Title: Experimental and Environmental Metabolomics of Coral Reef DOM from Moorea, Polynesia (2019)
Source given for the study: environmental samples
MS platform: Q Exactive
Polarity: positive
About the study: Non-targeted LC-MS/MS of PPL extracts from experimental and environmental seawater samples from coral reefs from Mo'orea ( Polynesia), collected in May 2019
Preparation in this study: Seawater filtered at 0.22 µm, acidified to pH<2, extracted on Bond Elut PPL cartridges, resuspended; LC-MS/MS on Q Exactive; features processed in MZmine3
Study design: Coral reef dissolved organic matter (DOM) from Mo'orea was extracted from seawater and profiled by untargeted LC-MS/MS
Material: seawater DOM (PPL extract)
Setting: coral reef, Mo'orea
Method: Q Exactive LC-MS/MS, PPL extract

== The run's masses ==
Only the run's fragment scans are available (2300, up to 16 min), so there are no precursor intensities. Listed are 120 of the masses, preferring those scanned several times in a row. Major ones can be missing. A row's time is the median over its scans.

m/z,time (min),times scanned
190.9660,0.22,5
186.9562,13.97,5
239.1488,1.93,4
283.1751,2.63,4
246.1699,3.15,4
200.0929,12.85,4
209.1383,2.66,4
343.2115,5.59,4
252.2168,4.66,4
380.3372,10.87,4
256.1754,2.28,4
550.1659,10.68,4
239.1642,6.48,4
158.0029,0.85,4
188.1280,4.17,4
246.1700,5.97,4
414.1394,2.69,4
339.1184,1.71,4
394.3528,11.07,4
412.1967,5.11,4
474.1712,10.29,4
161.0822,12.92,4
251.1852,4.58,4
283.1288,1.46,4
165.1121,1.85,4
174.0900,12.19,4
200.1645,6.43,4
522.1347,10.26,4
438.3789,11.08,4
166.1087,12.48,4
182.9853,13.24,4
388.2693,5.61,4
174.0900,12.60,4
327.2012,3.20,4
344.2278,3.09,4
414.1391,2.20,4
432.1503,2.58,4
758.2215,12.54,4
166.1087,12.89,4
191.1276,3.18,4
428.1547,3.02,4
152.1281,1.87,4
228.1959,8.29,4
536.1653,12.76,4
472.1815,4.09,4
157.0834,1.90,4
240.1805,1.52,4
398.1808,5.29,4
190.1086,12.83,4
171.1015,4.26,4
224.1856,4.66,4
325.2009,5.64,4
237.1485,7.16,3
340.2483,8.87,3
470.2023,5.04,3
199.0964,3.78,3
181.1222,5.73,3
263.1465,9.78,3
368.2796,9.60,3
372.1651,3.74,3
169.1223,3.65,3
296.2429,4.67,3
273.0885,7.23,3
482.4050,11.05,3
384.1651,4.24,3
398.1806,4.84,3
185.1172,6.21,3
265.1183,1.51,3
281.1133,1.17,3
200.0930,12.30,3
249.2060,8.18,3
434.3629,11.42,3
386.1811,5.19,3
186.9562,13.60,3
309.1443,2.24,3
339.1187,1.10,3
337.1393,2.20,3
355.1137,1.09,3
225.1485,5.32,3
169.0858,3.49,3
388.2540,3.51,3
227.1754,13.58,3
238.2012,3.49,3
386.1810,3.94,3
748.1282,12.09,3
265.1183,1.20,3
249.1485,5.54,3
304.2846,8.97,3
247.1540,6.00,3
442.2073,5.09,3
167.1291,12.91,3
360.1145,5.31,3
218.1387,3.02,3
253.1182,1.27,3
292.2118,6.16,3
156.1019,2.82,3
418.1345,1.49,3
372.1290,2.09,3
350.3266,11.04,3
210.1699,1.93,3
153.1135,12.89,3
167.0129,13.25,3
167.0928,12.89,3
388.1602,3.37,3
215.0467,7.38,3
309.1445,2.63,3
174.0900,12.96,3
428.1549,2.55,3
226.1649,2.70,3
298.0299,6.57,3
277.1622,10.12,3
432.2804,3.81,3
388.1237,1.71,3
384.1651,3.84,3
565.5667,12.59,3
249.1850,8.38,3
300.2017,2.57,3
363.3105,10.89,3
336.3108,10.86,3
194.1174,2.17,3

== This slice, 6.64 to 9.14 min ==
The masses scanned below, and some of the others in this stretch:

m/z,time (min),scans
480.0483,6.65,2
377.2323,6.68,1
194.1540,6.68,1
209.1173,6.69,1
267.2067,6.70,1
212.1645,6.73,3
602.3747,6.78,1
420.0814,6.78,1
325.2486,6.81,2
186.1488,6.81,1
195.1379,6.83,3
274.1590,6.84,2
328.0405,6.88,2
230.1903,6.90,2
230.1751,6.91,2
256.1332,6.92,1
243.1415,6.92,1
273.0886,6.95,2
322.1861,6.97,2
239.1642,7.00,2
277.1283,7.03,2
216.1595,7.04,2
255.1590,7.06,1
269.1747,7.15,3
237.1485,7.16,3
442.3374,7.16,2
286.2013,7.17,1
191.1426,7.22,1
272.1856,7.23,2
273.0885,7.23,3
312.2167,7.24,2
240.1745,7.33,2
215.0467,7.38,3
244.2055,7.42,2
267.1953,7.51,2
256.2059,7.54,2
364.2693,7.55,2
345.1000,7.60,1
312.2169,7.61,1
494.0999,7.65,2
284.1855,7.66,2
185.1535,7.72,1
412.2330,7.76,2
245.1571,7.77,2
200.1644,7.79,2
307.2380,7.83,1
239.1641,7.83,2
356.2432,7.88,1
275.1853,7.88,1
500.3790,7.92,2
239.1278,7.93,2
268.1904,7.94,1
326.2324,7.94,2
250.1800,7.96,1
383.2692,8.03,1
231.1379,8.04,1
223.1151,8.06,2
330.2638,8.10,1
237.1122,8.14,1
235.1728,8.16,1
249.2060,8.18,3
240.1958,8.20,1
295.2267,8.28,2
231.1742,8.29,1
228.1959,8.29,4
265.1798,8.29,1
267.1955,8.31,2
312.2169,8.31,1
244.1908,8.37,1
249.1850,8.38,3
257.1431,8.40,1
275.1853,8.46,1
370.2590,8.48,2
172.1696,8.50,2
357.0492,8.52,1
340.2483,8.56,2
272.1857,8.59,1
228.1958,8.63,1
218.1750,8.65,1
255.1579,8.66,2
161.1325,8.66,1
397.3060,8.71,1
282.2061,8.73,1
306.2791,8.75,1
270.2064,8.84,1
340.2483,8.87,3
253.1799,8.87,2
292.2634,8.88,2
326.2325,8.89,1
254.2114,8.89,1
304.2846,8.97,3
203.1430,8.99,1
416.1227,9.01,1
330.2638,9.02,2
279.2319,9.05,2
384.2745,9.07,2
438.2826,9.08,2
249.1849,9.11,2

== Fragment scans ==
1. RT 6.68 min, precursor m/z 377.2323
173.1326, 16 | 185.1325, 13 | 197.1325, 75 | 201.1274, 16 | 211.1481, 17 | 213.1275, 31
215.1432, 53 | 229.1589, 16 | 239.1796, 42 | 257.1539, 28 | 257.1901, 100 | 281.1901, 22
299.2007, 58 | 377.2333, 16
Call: The ion is C22H33O5+. Estimated probability 1.00.
Assigned peaks:
  377.2333: precursor
  299.2007: C20H27O2+
  281.1901: C20H25O+
  257.1901: C18H25O+
  257.1539: C17H21O2+
  239.1796: C18H23+
  229.1589: C16H21O+
  215.1432: C15H19O+
  213.1275: C15H17O+
  211.1481: C16H19+
  201.1274: C14H17O+
  197.1325: C15H17+
  185.1325: C14H17+
  173.1326: C13H17+

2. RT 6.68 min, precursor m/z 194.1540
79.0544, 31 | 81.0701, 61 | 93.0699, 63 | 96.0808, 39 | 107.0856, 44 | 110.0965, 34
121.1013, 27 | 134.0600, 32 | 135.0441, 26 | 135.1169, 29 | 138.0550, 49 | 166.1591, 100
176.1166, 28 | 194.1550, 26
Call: The ion is C12H20NO+. Estimated probability 1.00.
Assigned peaks:
  194.1550: precursor
  166.1591: C11H20N+
  135.1169: C10H15+
  121.1013: C9H13+
  110.0965: C7H12N+
  107.0856: C8H11+
  96.0808: C6H10N+
  93.0699: C7H9+
  81.0701: C6H9+
  79.0544: C6H7+

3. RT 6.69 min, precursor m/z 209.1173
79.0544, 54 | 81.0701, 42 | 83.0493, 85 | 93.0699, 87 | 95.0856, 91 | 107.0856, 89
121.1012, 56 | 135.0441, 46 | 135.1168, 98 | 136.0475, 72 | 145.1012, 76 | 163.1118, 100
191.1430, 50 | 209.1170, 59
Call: The ion is C12H17O3+. Estimated probability 1.00.
Assigned peaks:
  209.1170: precursor
  163.1118: C11H15O+
  145.1012: C11H13+
  135.1168: C10H15+
  135.0441: C8H7O2+
  121.1012: C9H13+
  107.0856: C8H11+
  95.0856: C7H11+
  93.0699: C7H9+
  83.0493: C5H7O+
  81.0701: C6H9+
  79.0544: C6H7+

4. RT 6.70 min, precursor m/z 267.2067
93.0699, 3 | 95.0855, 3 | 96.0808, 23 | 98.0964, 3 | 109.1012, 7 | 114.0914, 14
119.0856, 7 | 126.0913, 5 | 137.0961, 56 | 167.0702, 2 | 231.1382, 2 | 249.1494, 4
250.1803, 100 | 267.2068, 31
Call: The ion is C15H27N2O2+. Estimated probability 0.99.
Assigned peaks:
  267.2068: precursor
  250.1803: C15H24NO2+
  137.0961: C9H13O+
  126.0913: C7H12NO+
  119.0856: C9H11+
  114.0914: C6H12NO+
  109.1012: C8H13+
  96.0808: C6H10N+

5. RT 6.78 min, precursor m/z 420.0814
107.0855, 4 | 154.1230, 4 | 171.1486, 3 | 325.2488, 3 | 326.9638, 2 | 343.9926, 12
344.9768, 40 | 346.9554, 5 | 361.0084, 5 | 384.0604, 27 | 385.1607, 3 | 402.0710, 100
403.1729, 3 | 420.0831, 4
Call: Mass differences fit H2O to 402.0710, 2 H2O to 384.0604. Candidate ion formulas, none certain: C18H20ClNNaO7+, score 0.33.

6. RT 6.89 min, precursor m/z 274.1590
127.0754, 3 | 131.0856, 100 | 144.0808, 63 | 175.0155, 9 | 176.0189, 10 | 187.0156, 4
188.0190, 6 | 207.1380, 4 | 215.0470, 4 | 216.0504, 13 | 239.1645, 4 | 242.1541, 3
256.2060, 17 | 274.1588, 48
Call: C20H20N+; most likely C20H19N as [M+H]+. No structure assigned. Estimated probability 0.75.
Assigned peaks:
  274.1588: precursor
  144.0808: C10H10N+
  131.0856: C10H11+

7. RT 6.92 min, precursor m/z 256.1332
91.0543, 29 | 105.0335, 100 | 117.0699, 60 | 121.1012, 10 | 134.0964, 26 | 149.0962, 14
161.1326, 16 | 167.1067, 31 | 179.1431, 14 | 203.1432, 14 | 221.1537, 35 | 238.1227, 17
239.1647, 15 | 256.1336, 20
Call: Likely N-Benzoyl-L-phenylalaninol, O=C(NC(CO)Cc1ccccc1)c1ccccc1 or a close isomer (C16H17NO2, [M+H]+). Estimated probability 0.70. Likely class: Benzene and substituted derivatives.
Assigned peaks:
  256.1336: precursor
  238.1227: C16H16NO+
  167.1067: C10H15O2+
  149.0962: C10H13O+
  134.0964: C9H12N+
  121.1012: C9H13+
  117.0699: C9H9+
  105.0335: C7H5O+
  91.0543: C7H7+
Chance of each structure for C16H17NO2 [M+H]+:
  N-Benzoyl-L-phenylalaninol, O=C(NC(CO)Cc1ccccc1)c1ccccc1 22%
  something else 78%

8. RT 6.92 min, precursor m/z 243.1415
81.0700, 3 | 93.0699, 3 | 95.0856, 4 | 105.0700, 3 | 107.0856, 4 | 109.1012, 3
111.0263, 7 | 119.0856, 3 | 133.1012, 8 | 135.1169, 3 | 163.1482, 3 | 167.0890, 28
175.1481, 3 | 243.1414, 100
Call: Ion formula probably C13H23O2S+. A better scan would help confirm this. Estimated probability 0.82.
Assigned peaks:
  243.1414: precursor
  175.1481: C13H19+
  167.0890: C10H15S+
  163.1482: C12H19+
  135.1169: C10H15+
  133.1012: C10H13+
  119.0856: C9H11+
  111.0263: C6H7S+
  109.1012: C8H13+
  107.0856: C8H11+
  105.0700: C8H9+
  95.0856: C7H11+
  93.0699: C7H9+
  81.0700: C6H9+

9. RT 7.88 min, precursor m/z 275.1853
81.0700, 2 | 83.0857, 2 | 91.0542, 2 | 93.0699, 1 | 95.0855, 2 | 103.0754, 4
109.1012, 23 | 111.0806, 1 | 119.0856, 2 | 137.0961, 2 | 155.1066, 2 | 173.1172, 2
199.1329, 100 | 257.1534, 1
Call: C14H27O5+; most likely C14H26O5 as [M+H]+. No structure assigned. Estimated probability 0.97. Likely class: Fatty Acyls.
Assigned peaks:
  199.1329: C11H19O3+
  109.1012: C8H13+

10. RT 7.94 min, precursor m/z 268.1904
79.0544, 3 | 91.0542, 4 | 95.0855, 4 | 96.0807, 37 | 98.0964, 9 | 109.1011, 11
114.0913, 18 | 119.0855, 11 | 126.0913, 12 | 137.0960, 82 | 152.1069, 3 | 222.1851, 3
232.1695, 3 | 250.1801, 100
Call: The ion is C15H26NO3+. Estimated probability 1.00.
Assigned peaks:
  250.1801: C15H24NO2+
  137.0960: C9H13O+
  126.0913: C7H12NO+
  119.0855: C9H11+
  114.0913: C6H12NO+
  109.1011: C8H13+
  98.0964: C6H12N+
  96.0807: C6H10N+
Chance of each structure for C15H25NO3 [M+H]+:
  2-[1-[(2-oxoazepan-1-yl)methyl]cyclohexyl]acetic acid, O=C(O)CC1(CN2CCCCCC2=O)CCCCC1 25%
  something else 75%

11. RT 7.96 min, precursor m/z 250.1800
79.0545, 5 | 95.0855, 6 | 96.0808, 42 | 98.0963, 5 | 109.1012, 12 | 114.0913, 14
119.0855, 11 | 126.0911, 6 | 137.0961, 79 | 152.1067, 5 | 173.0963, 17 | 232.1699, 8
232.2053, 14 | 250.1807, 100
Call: The ion is C15H24NO2+. Estimated probability 1.00.
Assigned peaks:
  250.1807: precursor
  232.1699: C15H22NO+
  173.0963: C12H13O+
  152.1067: C9H14NO+
  137.0961: C9H13O+
  126.0911: C7H12NO+
  119.0855: C9H11+
  114.0913: C6H12NO+
  109.1012: C8H13+
  98.0963: C6H12N+
  96.0808: C6H10N+
  95.0855: C7H11+
  79.0545: C6H7+

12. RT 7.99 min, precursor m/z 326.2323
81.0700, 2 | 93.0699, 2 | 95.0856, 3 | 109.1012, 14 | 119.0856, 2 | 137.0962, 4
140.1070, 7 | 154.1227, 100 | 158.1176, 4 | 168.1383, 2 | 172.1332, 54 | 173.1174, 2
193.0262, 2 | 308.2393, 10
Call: The ion is C18H32NO4+. Estimated probability 1.00.
Assigned peaks:
  172.1332: C9H18NO2+
  154.1227: C9H16NO+
  140.1070: C8H14NO+
  109.1012: C8H13+

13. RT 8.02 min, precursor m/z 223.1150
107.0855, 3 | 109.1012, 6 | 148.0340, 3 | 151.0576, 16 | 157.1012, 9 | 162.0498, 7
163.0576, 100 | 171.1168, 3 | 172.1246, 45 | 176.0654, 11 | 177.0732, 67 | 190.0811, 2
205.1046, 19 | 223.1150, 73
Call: The ion is C13H19OS+. Estimated probability 1.00. Likely class: Thiophenols.
Assigned peaks:
  223.1150: precursor
  205.1046: C13H17S+
  177.0732: C11H13S+
  176.0654: C11H12S+•
  172.1246: C13H16+•
  163.0576: C10H11S+
  157.1012: C12H13+
  151.0576: C9H11S+
  109.1012: C8H13+

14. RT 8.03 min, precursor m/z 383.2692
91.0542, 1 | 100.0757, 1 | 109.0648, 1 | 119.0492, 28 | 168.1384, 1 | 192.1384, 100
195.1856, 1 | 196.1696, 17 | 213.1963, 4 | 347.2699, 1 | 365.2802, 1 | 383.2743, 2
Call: The ion is C24H35N2O2+. Estimated probability 0.99. Likely class: Benzene and substituted derivatives.
Assigned peaks:
  213.1963: C12H25N2O+
  196.1696: C12H22NO+
  192.1384: C12H18NO+
  119.0492: C8H7O+

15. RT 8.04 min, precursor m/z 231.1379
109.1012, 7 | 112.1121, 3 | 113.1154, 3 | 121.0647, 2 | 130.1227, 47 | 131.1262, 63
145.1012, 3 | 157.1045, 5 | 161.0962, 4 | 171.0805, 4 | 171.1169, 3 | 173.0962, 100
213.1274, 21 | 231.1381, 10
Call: The ion is C15H19O2+. Estimated probability 1.00.
Assigned peaks:
  231.1381: precursor
  213.1274: C15H17O+
  173.0962: C12H13O+
  109.1012: C8H13+

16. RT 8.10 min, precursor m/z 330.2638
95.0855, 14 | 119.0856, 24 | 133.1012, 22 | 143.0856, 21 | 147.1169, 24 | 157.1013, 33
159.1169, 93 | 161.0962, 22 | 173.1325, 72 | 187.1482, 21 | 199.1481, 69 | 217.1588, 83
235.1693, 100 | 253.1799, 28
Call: C18H36NO4+; most likely C18H32O4 as [M+NH4]+. No structure assigned. Estimated probability 0.90.
Assigned peaks:
  253.1799: C15H25O3+
  235.1693: C15H23O2+
  217.1588: C15H21O+
  199.1481: C15H19+
  173.1325: C13H17+
  161.0962: C11H13O+
  159.1169: C12H15+
  157.1013: C12H13+
  147.1169: C11H15+
  143.0856: C11H11+
  133.1012: C10H13+
  119.0856: C9H11+
  95.0855: C7H11+

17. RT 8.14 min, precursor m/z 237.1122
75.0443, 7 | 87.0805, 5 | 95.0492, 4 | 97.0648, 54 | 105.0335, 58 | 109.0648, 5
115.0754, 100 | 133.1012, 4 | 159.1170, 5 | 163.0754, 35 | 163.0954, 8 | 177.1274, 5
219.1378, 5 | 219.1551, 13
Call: C13H17O4+; most likely C13H16O4 as [M+H]+. No structure assigned. Estimated probability 0.94. Likely class: Benzene and substituted derivatives.
Assigned peaks:
  163.0754: C10H11O2+
  159.1170: C12H15+
  133.1012: C10H13+
  115.0754: C6H11O2+
  109.0648: C7H9O+
  105.0335: C7H5O+
  97.0648: C6H9O+
  95.0492: C6H7O+
  87.0805: C5H11O+
  75.0443: C3H7O2+

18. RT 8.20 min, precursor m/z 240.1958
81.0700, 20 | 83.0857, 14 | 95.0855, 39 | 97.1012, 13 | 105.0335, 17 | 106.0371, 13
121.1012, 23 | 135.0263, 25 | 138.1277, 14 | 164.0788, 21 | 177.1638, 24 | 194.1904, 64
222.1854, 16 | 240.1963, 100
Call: The ion is C14H26NO2+. Estimated probability 1.00.
Assigned peaks:
  240.1963: precursor
  222.1854: C14H24NO+
  194.1904: C13H24N+
  177.1638: C13H21+
  138.1277: C9H16N+
  121.1012: C9H13+
  105.0335: C7H5O+
  97.1012: C7H13+
  95.0855: C7H11+
  83.0857: C6H11+
  81.0700: C6H9+
Chance of each structure:
  14-amino-14-oxotetradecanoic acid, NC(=O)CCCCCCCCCCCCC(=O)O as [M+H-H2O]+ (in silico) 11%
  azacyclopentadecane-2,15-dione, O=C1CCCCCCCCCCCCC(=O)N1 as [M+H]+ 9%
  13-cyanotridecanoic acid, N#CCCCCCCCCCCCCC(=O)O as [M+H]+ 5%
  something else 75%

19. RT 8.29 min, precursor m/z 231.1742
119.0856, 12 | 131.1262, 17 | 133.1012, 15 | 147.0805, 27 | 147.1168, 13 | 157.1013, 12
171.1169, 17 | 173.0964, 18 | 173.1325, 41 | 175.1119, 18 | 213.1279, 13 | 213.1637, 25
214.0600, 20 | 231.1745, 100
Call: The ion is C16H23O+. Estimated probability 1.00.
Assigned peaks:
  231.1745: precursor
  213.1637: C16H21+
  175.1119: C12H15O+
  173.1325: C13H17+
  173.0964: C12H13O+
  171.1169: C13H15+
  157.1013: C12H13+
  147.1168: C11H15+
  147.0805: C10H11O+
  133.1012: C10H13+
  119.0856: C9H11+

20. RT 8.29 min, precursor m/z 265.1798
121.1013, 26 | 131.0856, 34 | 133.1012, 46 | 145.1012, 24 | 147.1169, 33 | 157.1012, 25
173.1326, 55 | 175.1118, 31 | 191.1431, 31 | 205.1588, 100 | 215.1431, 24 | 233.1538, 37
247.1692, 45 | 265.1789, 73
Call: Level 3: related to the [M+H-2H2O]+ ion of a known compound, COC(=O)C1=CC(O)C23OOC1CC2(C)CCC3C(C)C, with +H4 (+4.0313 Da). 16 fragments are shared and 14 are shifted. That gives C16H25O3+. The link is tentative.
Assigned peaks:
  265.1789: precursor
  247.1692: C16H23O2+
  233.1538: C15H21O2+
  215.1431: C15H19O+
  205.1588: C14H21O+
  191.1431: C13H19O+
  175.1118: C12H15O+
  173.1326: C13H17+
  147.1169: C11H15+
  145.1012: C11H13+
  133.1012: C10H13+
  131.0856: C10H11+
  121.1013: C9H13+

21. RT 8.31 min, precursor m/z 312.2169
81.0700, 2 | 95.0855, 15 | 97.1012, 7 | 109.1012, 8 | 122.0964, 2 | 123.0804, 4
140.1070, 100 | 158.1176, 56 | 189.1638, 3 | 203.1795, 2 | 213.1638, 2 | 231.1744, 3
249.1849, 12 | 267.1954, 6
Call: The ion is C17H30NO4+. Estimated probability 1.00.
Assigned peaks:
  267.1954: C16H27O3+
  249.1849: C16H25O2+
  158.1176: C8H16NO2+
  140.1070: C8H14NO+
  123.0804: C8H11O+
  109.1012: C8H13+
  97.1012: C7H13+
  95.0855: C7H11+

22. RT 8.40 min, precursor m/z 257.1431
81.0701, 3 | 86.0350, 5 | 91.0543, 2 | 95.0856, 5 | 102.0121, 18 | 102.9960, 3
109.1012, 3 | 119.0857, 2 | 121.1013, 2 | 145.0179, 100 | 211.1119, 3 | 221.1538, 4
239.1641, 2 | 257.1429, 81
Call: C11H21N4OS+; most likely C11H20N4OS as [M+H]+. No structure assigned. Estimated probability 0.92.
Assigned peaks:
  257.1429: precursor
  95.0856: C7H11+

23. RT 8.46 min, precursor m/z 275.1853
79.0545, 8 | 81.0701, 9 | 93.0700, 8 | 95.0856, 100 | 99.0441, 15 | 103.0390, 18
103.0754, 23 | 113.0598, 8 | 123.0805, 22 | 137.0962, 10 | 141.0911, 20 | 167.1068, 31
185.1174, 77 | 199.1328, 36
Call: The ion is C14H27O5+. Estimated probability 0.99.
Assigned peaks:
  199.1328: C11H19O3+
  185.1174: C10H17O3+
  141.0911: C8H13O2+
  137.0962: C9H13O+
  123.0805: C8H11O+
  113.0598: C6H9O2+
  103.0754: C5H11O2+
  103.0390: C4H7O3+
  99.0441: C5H7O2+
  95.0856: C7H11+
  93.0700: C7H9+
  81.0701: C6H9+
  79.0545: C6H7+

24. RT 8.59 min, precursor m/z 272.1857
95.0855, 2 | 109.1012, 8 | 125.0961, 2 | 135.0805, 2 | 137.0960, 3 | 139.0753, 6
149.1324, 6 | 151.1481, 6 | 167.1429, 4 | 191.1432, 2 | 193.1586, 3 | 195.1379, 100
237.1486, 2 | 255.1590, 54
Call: The ion is C14H26NO4+. Estimated probability 1.00.
Assigned peaks:
  255.1590: C14H23O4+
  195.1379: C12H19O2+
  167.1429: C11H19O+
  151.1481: C11H19+
  149.1324: C11H17+
  139.0753: C8H11O2+
  109.1012: C8H13+

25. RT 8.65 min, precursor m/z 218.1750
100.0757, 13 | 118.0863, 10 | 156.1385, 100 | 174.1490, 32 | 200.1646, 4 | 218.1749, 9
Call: The ion is C11H24NO3+. Estimated probability 1.00.
Assigned peaks:
  218.1749: precursor
  200.1646: C11H22NO2+
  174.1490: C9H20NO2+
  156.1385: C9H18NO+
  118.0863: C5H12NO2+
  100.0757: C5H10NO+

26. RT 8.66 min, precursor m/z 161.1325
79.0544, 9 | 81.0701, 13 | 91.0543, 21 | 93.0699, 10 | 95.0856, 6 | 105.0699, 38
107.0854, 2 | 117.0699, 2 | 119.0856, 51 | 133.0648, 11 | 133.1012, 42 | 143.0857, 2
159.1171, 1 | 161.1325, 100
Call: The ion is C12H17+. Estimated probability 0.99.
Assigned peaks:
  161.1325: precursor
  133.1012: C10H13+
  119.0856: C9H11+
  105.0699: C8H9+
  95.0856: C7H11+
  93.0699: C7H9+
  91.0543: C7H7+
  81.0701: C6H9+
  79.0544: C6H7+

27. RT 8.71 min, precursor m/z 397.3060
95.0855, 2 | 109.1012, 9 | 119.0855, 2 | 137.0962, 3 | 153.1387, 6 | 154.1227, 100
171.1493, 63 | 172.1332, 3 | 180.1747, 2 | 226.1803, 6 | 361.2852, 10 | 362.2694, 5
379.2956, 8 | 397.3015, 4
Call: C22H41N2O4+; most likely C22H40N2O4 as [M+H]+. No structure assigned. Estimated probability 0.85. Likely class: Fatty Acyls.
Assigned peaks:
  397.3015: precursor
  379.2956: C22H39N2O3+
  362.2694: C22H36NO3+
  361.2852: C22H37N2O2+
  226.1803: C13H24NO2+
  171.1493: C9H19N2O+
  154.1227: C9H16NO+
  153.1387: C9H17N2+
  109.1012: C8H13+
Chance of each structure for C22H40N2O4 [M+H]+:
  NC(=O)CC1(CNC(=O)CCCCCCCCCCCC(=O)O)CCCCC1 (in silico) 11%
  something else 89%

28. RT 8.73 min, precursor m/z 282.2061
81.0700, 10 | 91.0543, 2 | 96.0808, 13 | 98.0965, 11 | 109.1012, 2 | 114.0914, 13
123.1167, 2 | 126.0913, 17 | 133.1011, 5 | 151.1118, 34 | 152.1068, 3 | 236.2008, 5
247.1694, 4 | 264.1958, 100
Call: The ion is C16H28NO3+. Estimated probability 1.00.
Assigned peaks:
  264.1958: C16H26NO2+
  236.2008: C15H26NO+
  151.1118: C10H15O+
  133.1011: C10H13+
  126.0913: C7H12NO+
  114.0914: C6H12NO+
  98.0965: C6H12N+
  96.0808: C6H10N+
  81.0700: C6H9+

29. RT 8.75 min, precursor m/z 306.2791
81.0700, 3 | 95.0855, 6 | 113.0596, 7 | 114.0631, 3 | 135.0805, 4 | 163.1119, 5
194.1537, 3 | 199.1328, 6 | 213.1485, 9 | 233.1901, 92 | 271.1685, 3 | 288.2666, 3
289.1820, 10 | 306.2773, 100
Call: The ion is C20H36NO+. Estimated probability 0.99.
Assigned peaks:
  306.2773: precursor
  233.1901: C16H25O+
  163.1119: C11H15O+
  135.0805: C9H11O+
  95.0855: C7H11+

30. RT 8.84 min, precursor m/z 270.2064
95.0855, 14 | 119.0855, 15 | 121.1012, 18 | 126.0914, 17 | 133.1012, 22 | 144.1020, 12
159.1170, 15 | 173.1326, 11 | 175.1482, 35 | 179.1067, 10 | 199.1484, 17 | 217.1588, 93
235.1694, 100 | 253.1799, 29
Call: The ion is C15H28NO3+. Estimated probability 1.00.
Assigned peaks:
  253.1799: C15H25O3+
  235.1694: C15H23O2+
  217.1588: C15H21O+
  199.1484: C15H19+
  175.1482: C13H19+
  173.1326: C13H17+
  159.1170: C12H15+
  133.1012: C10H13+
  121.1012: C9H13+
  119.0855: C9H11+
  95.0855: C7H11+

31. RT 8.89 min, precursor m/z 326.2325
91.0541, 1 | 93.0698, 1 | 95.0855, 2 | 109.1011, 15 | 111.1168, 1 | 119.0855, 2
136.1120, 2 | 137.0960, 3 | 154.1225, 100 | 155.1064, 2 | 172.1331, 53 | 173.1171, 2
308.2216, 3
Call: The ion is C18H32NO4+. Estimated probability 1.00.
Assigned peaks:
  172.1331: C9H18NO2+
  154.1225: C9H16NO+
  109.1011: C8H13+

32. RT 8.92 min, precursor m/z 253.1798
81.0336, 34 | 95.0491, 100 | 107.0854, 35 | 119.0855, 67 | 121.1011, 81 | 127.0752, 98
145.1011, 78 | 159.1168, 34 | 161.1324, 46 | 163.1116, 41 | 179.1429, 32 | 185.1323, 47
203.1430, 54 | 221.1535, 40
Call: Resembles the [M+H-H2O]+ spectrum of Dihydroartemisinin (CC1CCC2C(C)C(O)OC3OC4(C)CCC1C32OO4, m/z 267.1591); the precursor differs by +H2 -O. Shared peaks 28, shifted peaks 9. That gives C15H25O3+. The scaffold is a hypothesis.
Assigned peaks:
  221.1535: C14H21O2+
  203.1430: C14H19O+
  185.1323: C14H17+
  163.1116: C11H15O+
  161.1324: C12H17+
  159.1168: C12H15+
  121.1011: C9H13+
  119.0855: C9H11+
  107.0854: C8H11+
  95.0491: C6H7O+

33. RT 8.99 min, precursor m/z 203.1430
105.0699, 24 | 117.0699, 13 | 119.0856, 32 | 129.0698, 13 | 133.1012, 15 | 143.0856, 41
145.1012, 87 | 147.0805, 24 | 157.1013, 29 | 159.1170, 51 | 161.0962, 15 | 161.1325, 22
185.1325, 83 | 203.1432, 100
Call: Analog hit: Dihydrojasmonic Acid | CCCCCC1C(=O)CCC1CC(=O)O | [M+H-2H2O]+ | delta +26.0157 | +C2H2. (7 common, 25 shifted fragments) Ion formula C14H19O+. Likely change: C2H2 more (two carbons and a double bond). The link is tentative.
Assigned peaks:
  203.1432: precursor
  185.1325: C14H17+
  161.1325: C12H17+
  161.0962: C11H13O+
  159.1170: C12H15+
  157.1013: C12H13+
  147.0805: C10H11O+
  145.1012: C11H13+
  143.0856: C11H11+
  133.1012: C10H13+
  119.0856: C9H11+
  117.0699: C9H9+
  105.0699: C8H9+

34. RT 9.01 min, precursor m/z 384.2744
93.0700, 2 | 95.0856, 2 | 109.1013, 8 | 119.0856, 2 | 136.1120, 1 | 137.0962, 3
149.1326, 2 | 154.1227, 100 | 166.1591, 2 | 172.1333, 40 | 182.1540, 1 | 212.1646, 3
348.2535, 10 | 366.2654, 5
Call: C21H38NO5+; most likely C21H37NO5 as [M+H]+. No structure assigned. Estimated probability 0.98. Likely class: Fatty Acyls.
Assigned peaks:
  348.2535: C21H34NO3+
  172.1333: C9H18NO2+
  154.1227: C9H16NO+
  109.1013: C8H13+
Chance of each structure for C21H37NO5 [M+H]+:
  O=C(O)CCCCCCCCCCC(=O)NCC1(CC(=O)O)CCCCC1 (in silico) 19%
  something else 81%

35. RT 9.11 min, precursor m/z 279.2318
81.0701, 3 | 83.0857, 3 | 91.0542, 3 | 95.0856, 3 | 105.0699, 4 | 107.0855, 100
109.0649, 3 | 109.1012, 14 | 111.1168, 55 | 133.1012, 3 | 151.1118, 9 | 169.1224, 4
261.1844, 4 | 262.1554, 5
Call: The ion is C18H31O2+. Estimated probability 0.99.
Assigned peaks:
  169.1224: C10H17O2+
  151.1118: C10H15O+
  111.1168: C8H15+
  109.1012: C8H13+
  107.0855: C8H11+

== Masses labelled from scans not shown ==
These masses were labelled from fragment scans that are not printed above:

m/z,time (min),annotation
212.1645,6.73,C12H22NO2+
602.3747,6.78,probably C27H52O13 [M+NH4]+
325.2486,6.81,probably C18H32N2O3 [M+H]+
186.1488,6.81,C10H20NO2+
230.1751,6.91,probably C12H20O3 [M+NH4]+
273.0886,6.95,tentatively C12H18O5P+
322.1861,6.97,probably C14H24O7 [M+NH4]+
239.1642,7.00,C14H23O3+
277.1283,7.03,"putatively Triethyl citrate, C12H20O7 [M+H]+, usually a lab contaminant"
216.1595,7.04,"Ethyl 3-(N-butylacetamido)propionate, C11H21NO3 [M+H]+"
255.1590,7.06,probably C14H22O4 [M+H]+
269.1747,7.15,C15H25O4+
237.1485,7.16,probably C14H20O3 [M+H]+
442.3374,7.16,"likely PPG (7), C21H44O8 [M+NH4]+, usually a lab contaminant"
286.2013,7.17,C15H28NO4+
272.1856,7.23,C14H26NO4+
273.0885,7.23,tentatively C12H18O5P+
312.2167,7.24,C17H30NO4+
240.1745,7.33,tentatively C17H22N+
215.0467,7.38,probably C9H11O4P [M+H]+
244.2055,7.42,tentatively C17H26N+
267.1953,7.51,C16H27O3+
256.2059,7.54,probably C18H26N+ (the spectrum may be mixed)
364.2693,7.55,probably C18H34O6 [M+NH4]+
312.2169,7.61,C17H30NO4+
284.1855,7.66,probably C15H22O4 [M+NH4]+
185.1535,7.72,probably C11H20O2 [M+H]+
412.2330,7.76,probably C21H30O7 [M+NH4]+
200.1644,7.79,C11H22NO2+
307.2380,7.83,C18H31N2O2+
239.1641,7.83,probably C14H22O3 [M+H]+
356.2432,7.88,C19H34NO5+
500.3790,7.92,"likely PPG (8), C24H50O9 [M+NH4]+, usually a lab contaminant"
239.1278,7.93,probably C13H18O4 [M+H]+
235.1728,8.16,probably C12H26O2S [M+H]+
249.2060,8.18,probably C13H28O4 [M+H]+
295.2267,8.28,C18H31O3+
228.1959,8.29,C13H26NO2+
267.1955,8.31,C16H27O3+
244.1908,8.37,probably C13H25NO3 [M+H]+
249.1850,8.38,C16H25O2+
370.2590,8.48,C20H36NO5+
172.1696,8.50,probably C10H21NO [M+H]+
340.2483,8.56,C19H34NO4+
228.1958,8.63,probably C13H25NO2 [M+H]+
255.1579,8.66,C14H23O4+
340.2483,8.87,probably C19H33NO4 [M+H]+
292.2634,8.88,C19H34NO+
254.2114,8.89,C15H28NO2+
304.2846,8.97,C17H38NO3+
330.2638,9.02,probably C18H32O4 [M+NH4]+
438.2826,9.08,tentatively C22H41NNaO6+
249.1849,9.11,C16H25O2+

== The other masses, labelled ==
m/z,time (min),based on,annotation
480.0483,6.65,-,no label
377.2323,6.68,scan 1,C22H33O5+
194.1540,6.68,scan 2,C12H20NO+
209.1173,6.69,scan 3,C12H17O3+
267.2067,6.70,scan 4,C15H27N2O2+
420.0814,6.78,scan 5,no label
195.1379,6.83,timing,probably [M+H-H2O]+ of the molecule that gives 230.1751 (C12H20O3)
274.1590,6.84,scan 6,probably C20H19N [M+H]+
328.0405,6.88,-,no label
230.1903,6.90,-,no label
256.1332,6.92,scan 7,"likely N-Benzoyl-L-phenylalaninol or an isomer, C16H17NO2 [M+H]+"
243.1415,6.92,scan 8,tentatively C13H23O2S+
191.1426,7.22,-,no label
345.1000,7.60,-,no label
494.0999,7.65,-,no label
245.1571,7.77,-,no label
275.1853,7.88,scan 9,probably C14H26O5 [M+H]+
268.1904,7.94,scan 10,C15H26NO3+
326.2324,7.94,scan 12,C18H32NO4+
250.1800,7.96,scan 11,C15H24NO2+
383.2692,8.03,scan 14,C24H35N2O2+
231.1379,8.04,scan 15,C15H19O2+
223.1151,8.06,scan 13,C13H19OS+
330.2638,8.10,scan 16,probably C18H32O4 [M+NH4]+
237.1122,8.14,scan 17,probably C13H16O4 [M+H]+
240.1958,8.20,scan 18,C14H26NO2+
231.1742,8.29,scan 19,C16H23O+
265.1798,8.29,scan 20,C16H25O3+
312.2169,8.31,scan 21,C17H30NO4+
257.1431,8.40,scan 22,probably C11H20N4OS [M+H]+
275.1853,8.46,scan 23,C14H27O5+
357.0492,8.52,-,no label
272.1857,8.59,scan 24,C14H26NO4+
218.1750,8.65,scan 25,C11H24NO3+
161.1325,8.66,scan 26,C12H17+
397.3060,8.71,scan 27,probably C22H40N2O4 [M+H]+
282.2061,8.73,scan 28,C16H28NO3+
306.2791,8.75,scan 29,C20H36NO+
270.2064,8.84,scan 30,C15H28NO3+
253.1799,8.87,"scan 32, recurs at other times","C15H25O3+ (perhaps background, or a peak's tail)"
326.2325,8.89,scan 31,C18H32NO4+
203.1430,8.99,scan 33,C14H19O+
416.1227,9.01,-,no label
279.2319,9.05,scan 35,C18H31O2+
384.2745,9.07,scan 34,probably C21H37NO5 [M+H]+

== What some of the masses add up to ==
- At 6.91 min, 2 masses probably come from one molecule, C12H20O3: 230.1751 [M+NH4]+ and 195.1379 [M+H-H2O]+.